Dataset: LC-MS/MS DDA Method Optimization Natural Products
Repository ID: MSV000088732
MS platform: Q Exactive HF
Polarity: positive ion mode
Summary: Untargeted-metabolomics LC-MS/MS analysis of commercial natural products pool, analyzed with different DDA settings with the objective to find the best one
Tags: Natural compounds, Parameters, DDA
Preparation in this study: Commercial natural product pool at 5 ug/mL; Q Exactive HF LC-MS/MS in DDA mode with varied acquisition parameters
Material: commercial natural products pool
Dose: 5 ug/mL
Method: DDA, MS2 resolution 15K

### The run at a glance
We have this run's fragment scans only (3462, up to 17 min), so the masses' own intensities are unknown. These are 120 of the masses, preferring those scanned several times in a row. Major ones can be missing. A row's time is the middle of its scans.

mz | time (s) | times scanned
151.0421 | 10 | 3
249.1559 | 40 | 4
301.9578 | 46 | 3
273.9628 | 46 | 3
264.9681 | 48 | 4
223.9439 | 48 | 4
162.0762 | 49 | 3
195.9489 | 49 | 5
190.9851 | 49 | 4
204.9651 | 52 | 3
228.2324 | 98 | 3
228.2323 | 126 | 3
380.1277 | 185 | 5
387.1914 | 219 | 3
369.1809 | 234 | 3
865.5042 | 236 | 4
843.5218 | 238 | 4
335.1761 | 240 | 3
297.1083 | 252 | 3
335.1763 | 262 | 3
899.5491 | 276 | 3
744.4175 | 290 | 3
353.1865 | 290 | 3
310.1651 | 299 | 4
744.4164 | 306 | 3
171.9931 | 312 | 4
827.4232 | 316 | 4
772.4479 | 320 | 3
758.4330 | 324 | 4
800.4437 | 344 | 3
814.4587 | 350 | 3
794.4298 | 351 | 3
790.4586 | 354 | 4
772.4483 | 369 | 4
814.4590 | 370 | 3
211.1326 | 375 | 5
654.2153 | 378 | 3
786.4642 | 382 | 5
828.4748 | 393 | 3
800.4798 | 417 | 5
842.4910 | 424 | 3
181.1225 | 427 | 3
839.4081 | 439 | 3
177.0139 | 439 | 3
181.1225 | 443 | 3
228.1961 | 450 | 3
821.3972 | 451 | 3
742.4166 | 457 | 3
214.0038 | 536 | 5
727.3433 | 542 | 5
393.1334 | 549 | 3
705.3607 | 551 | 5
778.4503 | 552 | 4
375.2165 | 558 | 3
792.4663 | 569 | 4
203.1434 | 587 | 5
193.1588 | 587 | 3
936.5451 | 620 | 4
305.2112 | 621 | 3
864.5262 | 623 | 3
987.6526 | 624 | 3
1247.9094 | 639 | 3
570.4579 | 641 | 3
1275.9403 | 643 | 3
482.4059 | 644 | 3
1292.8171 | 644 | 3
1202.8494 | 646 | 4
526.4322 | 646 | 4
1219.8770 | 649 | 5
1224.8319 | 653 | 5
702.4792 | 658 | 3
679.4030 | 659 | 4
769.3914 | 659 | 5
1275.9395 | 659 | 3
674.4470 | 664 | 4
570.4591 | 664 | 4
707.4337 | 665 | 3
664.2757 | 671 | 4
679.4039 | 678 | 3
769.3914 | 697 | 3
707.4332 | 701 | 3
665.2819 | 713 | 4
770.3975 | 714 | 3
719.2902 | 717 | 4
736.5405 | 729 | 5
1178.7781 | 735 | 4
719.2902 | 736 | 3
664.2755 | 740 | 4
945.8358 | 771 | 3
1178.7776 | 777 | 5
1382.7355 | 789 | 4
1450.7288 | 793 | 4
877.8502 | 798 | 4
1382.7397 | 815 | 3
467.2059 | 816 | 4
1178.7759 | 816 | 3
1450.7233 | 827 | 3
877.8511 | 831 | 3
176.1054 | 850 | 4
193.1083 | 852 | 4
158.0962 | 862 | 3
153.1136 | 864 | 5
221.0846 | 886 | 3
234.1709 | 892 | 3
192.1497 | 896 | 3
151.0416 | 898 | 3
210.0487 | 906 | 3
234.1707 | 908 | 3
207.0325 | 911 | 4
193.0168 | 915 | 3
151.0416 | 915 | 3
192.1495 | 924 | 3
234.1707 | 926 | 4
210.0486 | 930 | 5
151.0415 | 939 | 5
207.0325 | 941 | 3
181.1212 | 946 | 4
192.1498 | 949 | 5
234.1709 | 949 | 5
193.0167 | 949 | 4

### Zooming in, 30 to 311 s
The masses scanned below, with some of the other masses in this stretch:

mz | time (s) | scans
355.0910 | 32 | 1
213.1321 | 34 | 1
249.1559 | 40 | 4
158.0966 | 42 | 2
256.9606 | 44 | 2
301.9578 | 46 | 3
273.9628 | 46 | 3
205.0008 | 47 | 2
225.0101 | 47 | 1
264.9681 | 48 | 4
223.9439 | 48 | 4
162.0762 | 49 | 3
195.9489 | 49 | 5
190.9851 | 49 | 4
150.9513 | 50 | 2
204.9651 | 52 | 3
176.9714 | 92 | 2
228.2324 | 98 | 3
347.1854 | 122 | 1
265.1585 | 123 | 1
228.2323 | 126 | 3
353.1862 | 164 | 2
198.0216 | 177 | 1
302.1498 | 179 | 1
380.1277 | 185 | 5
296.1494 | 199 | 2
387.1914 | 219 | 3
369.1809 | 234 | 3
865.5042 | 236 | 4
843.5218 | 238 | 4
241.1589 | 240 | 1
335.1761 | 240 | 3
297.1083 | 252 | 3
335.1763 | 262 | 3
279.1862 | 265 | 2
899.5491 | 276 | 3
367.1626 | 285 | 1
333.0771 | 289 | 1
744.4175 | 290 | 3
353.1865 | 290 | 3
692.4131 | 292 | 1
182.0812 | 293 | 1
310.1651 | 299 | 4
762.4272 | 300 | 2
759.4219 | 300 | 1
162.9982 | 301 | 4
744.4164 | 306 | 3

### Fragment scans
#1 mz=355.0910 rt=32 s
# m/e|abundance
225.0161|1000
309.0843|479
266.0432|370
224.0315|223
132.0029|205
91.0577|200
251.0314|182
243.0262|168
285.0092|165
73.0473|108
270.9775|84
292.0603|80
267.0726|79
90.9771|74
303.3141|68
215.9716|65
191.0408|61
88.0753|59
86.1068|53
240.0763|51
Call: Fragments with one fitting formula: 88.0753 C4H10NO+. Tentative formulas, best first: C16H14F3N2O4+, score 0.46.

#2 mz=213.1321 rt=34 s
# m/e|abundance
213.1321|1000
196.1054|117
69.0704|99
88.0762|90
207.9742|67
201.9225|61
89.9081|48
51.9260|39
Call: The ion is C7H18N4NaO2+. This ion alone may not settle the call. Confidence 0.94.
Peaks:
- 213.1321 = C7H18N4NaO2+ precursor
- 196.1054 = C7H15N3NaO2+ (NH3 lost)
- 88.0762 = C4H10NO+
- 69.0704 = C5H9+

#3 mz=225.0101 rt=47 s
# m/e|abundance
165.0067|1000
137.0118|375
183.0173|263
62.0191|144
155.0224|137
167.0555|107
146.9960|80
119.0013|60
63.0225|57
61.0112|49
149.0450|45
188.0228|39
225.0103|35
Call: Tentative composition C7H10KN2O2S+. Confidence 0.85.
Peaks:
- 225.0103 = C7H10KN2O2S+ precursor
- 165.0067 = C5H6KN2O2+ (C2H4S lost)
- 155.0224 = C4H8KN2O2+ (C3H2S lost)
- 146.9960 = C5H4KN2O+ (C2H6OS lost)
- 137.0118 = C4H6KN2O+ (C3H4OS lost)
- 119.0013 = C4H4KN2+
- 61.0112 = C2H5S+

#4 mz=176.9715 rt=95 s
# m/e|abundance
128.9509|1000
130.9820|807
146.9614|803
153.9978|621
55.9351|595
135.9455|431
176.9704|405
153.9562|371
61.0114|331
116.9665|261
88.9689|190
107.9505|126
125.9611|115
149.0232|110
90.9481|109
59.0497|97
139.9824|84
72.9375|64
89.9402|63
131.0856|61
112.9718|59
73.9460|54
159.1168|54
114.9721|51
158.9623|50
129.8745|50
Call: Reads as inorganic or metal-containing ion. Confidence 0.80.

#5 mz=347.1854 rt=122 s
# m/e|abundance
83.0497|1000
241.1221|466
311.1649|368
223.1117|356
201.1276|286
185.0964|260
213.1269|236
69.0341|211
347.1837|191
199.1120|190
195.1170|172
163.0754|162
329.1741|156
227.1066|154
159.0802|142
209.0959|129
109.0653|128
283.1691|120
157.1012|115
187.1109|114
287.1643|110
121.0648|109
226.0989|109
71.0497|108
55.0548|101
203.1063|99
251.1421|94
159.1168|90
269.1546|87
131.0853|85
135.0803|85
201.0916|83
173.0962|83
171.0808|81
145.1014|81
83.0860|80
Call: The ion is C20H27O5+. Confidence 1.00.
Peaks:
- 347.1837 = C20H27O5+ precursor
- 329.1741 = C20H25O4+ (H2O lost)
- 311.1649 = C20H23O3+ (2 H2O lost)
- 287.1643 = C18H23O3+ (C2H4O2 lost)
- 283.1691 = C19H23O2+ (CH2O2 + H2O lost)
- 269.1546 = C18H21O2+ (C2H6O3 lost)
- 241.1221 = C16H17O2+
- 227.1066 = C15H15O2+
- 226.0989 = C15H14O2+•
- 213.1269 = C15H17O+
- 203.1063 = C13H15O2+
- 201.1276 = C14H17O+
- 201.0916 = C13H13O2+
- 199.1120 = C14H15O+
- 195.1170 = C15H15+
- 185.0964 = C13H13O+
- 173.0962 = C12H13O+
- 171.0808 = C12H11O+
- 163.0754 = C10H11O2+
- 159.1168 = C12H15+
- 159.0802 = C11H11O+
- 157.1012 = C12H13+
- 145.1014 = C11H13+
- 135.0803 = C9H11O+
- 131.0853 = C10H11+
- 121.0648 = C8H9O+
- 109.0653 = C7H9O+
- 83.0860 = C6H11+
- 83.0497 = C5H7O+
- 71.0497 = C4H7O+
- 69.0341 = C4H5O+
- 55.0548 = C4H7+

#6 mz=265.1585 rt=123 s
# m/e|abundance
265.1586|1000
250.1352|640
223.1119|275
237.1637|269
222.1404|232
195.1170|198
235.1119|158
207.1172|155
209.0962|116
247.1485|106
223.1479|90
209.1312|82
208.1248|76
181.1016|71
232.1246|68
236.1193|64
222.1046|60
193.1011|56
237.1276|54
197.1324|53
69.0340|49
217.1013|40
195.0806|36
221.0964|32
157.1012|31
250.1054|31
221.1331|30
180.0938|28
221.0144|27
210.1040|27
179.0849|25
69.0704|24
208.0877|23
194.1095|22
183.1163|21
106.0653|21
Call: The ion is C19H21O+. Confidence 1.00.
Peaks:
- 265.1586 = C19H21O+ precursor
- 250.1352 = C18H18O+•
- 247.1485 = C19H19+ (H2O lost)
- 237.1637 = C18H21+ (CO lost)
- 237.1276 = C17H17O+ (C2H4 lost)
- 235.1119 = C17H15O+ (C2H6 lost)
- 232.1246 = C18H16+•
- 223.1479 = C17H19+ (C2H2O lost)
- 223.1119 = C16H15O+ (C3H6 lost)
- 222.1404 = C17H18+•
- 221.1331 = C17H17+ (C2H4O lost)
- 221.0964 = C16H13O+ (C3H8 lost)
- 217.1013 = C17H13+
- 209.0962 = C15H13O+ (C4H8 lost)
- 208.1248 = C16H16+•
- 207.1172 = C16H15+ (C3H6O lost)
- 197.1324 = C15H17+ (C4H4O lost)
- 195.1170 = C15H15+ (C4H6O lost)
- 195.0806 = C14H11O+ (C5H10 lost)
- 193.1011 = C15H13+ (C4H8O lost)
- 181.1016 = C14H13+ (C5H8O lost)
- 157.1012 = C12H13+
- 69.0340 = C4H5O+

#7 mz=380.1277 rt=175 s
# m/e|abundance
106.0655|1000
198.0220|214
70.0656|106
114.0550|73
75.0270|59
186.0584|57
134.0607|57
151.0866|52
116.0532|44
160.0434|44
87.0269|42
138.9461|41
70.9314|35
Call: Tentative composition C17H22N3O5S+. Confidence 0.80. Class: Carboxylic acids and derivatives. This ion alone may not settle the call.
Peaks:
- 198.0220 = C8H8NO3S+
- 186.0584 = C8H12NO2S+
- 160.0434 = C6H10NO2S+
- 151.0866 = C8H11N2O+
- 134.0607 = C8H8NO+
- 116.0532 = C5H10NS+
- 114.0550 = C5H8NO2+
- 106.0655 = C7H8N+
- 87.0269 = C4H7S+
- 75.0270 = C3H7S+
- 70.0656 = C4H8N+

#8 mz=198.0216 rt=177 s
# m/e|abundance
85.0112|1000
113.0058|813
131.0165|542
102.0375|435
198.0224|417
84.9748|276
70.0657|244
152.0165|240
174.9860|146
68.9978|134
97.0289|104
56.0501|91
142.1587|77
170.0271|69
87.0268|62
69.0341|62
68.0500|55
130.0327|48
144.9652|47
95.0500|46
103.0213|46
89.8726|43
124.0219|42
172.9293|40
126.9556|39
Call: Tentative composition C8H8NO3S+. Confidence 0.76.
Peaks:
- 198.0224 = C8H8NO3S+ precursor
- 170.0271 = C7H8NO2S+ (CO lost)
- 152.0165 = C7H6NOS+ (CH2O2 lost)
- 131.0165 = C5H7O2S+ (C3HNO lost)
- 124.0219 = C6H6NS+ (C2H2O3 lost)
- 113.0058 = C5H5OS+ (C3H3NO2 lost)
- 97.0289 = C5H5O2+
- 95.0500 = C6H7O+
- 85.0112 = C4H5S+
- 84.9748 = C3HOS+
- 69.0341 = C4H5O+
- 68.9978 = C3HO2+
- 68.0500 = C4H6N+

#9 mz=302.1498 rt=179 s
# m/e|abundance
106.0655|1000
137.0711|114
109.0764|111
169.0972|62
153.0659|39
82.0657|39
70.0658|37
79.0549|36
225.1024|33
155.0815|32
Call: Tentative composition C16H20N3O3+. Confidence 0.70.
Peaks:
- 169.0972 = C8H13N2O2+
- 137.0711 = C7H9N2O+
- 109.0764 = C6H9N2+
- 106.0655 = C7H8N+

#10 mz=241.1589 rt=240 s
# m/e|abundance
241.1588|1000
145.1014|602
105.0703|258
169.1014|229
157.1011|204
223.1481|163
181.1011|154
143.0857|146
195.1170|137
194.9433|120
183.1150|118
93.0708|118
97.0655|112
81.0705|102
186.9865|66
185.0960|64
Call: The ion is C17H21O+. Confidence 1.00.
Peaks:
- 241.1588 = C17H21O+ precursor
- 223.1481 = C17H19+ (H2O lost)
- 195.1170 = C15H15+ (C2H6O lost)
- 185.0960 = C13H13O+ (C4H8 lost)
- 181.1011 = C14H13+ (C3H8O lost)
- 169.1014 = C13H13+ (C4H8O lost)
- 157.1011 = C12H13+ (C5H8O lost)
- 145.1014 = C11H13+ (C6H8O lost)
- 143.0857 = C11H11+ (C6H10O lost)
- 105.0703 = C8H9+
- 97.0655 = C6H9O+
- 93.0708 = C7H9+
- 81.0705 = C6H9+

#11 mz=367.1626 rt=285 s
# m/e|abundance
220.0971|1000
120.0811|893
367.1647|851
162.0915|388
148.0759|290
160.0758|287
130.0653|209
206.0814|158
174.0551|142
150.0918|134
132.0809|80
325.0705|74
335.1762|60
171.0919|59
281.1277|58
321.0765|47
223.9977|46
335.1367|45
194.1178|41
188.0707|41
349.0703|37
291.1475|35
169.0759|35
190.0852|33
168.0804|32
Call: Fragments with one fitting formula: 171.0919 C11H11N2+, 150.0918 C9H12NO+, 132.0809 C9H10N+, 130.0653 C9H8N+, 120.0811 C8H10N+. Commonly read as 130.0653 (indole methylene), 120.0811 (phenylalanine immonium), though other structures fit.

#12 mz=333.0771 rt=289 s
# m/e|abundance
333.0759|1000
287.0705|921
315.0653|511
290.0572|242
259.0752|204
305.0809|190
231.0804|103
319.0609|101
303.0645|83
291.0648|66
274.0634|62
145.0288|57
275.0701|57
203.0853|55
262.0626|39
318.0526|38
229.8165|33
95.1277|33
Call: The ion is C20H13O5+. Confidence 1.00.
Peaks:
- 333.0759 = C20H13O5+ precursor
- 319.0609 = C19H11O5+ (CH2 lost)
- 315.0653 = C20H11O4+ (H2O lost)
- 305.0809 = C19H13O4+ (CO lost)
- 303.0645 = C19H11O4+ (CH2O lost)
- 291.0648 = C18H11O4+ (C2H2O lost)
- 290.0572 = C18H10O4+•
- 287.0705 = C19H11O3+ (CH2O2 lost)
- 275.0701 = C18H11O3+ (C2H2O2 lost)
- 259.0752 = C18H11O2+ (C2H2O3 lost)
- 231.0804 = C17H11O+
- 203.0853 = C16H11+
- 145.0288 = C9H5O2+

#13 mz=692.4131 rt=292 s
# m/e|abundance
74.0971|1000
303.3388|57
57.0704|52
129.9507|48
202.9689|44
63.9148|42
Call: Fragments with one fitting formula: 74.0971 C4H12N+, 57.0704 C4H9+.

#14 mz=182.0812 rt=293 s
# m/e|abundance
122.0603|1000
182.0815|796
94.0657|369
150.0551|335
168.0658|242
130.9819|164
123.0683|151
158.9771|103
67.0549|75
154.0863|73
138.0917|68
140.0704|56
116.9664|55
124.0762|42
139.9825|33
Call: The ion is C9H12NO3+. Confidence 0.99.
Peaks:
- 182.0815 = C9H12NO3+ precursor
- 168.0658 = C8H10NO3+ (CH2 lost)
- 154.0863 = C8H12NO2+ (CO lost)
- 150.0551 = C8H8NO2+ (CH4O lost)
- 140.0704 = C7H10NO2+ (C2H2O lost)
- 138.0917 = C8H12NO+ (CO2 lost)
- 124.0762 = C7H10NO+ (C2H2O2 lost)
- 123.0683 = C7H9NO+•
- 122.0603 = C7H8NO+ (C2H4O2 lost)
- 94.0657 = C6H8N+ (C3H4O3 lost)
- 67.0549 = C5H7+

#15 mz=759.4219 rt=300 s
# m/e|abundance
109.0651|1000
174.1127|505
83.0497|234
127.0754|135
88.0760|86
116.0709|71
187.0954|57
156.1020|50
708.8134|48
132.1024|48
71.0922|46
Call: Fragments with one fitting formula: 174.1127 C8H16NO3+, 156.1020 C8H14NO2+, 127.0754 C7H11O2+, 116.0709 C5H10NO2+, 109.0651 C7H9O+, 88.0760 C4H10NO+, 83.0497 C5H7O+. Tentative formulas, best first: C44H59N2O9+, score 0.09.

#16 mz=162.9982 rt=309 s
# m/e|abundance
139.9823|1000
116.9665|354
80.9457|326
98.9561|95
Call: Reads as inorganic or metal-containing ion. Confidence 0.80.

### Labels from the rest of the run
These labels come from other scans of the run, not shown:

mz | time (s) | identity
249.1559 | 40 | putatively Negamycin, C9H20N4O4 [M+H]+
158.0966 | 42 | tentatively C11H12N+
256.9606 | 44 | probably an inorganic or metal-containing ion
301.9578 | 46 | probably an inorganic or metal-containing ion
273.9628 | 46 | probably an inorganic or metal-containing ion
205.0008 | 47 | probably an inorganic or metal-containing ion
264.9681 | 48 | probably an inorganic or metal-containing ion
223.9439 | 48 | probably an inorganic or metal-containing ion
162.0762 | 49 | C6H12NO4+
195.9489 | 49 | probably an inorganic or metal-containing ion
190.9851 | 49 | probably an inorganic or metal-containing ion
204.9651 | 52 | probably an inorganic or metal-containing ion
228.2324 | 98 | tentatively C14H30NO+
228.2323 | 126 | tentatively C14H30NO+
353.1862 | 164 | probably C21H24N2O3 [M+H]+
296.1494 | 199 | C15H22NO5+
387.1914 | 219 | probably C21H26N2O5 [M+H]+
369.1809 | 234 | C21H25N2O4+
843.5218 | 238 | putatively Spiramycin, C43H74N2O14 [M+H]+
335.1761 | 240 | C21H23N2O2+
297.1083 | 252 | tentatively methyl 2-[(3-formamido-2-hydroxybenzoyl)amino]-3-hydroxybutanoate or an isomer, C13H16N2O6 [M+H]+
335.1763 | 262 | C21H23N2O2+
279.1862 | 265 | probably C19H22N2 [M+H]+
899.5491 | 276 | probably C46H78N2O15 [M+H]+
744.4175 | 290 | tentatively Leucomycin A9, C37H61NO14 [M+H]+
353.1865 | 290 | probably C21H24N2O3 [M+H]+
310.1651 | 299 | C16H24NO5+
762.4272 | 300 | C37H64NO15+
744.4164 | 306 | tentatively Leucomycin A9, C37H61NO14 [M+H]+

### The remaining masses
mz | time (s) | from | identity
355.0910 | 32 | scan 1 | not assigned
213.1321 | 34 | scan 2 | probably C7H18N4NaO2+
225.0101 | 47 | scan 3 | tentatively C7H10KN2O2S+
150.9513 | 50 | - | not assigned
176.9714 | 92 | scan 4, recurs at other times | probably an inorganic or metal-containing ion (perhaps background, or a peak's tail)
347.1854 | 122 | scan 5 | C20H27O5+
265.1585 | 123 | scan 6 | C19H21O+
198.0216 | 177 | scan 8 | tentatively C8H8NO3S+
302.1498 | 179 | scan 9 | tentatively C16H20N3O3+
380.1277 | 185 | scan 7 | tentatively C17H22N3O5S+
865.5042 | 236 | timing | probably [M+Na]+ of the molecule that gives 843.5218 (putatively Spiramycin)
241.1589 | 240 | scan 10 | C17H21O+
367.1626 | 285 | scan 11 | not assigned
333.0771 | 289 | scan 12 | C20H13O5+
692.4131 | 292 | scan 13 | not assigned
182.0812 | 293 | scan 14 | C9H12NO3+
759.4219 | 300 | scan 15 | not assigned
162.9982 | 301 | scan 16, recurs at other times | probably an inorganic or metal-containing ion (perhaps background, or a peak's tail)

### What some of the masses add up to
- At 238 s, 2 masses probably come from one molecule, putatively Spiramycin (C43H74N2O14): 843.5218 [M+H]+ and 865.5042 [M+Na]+.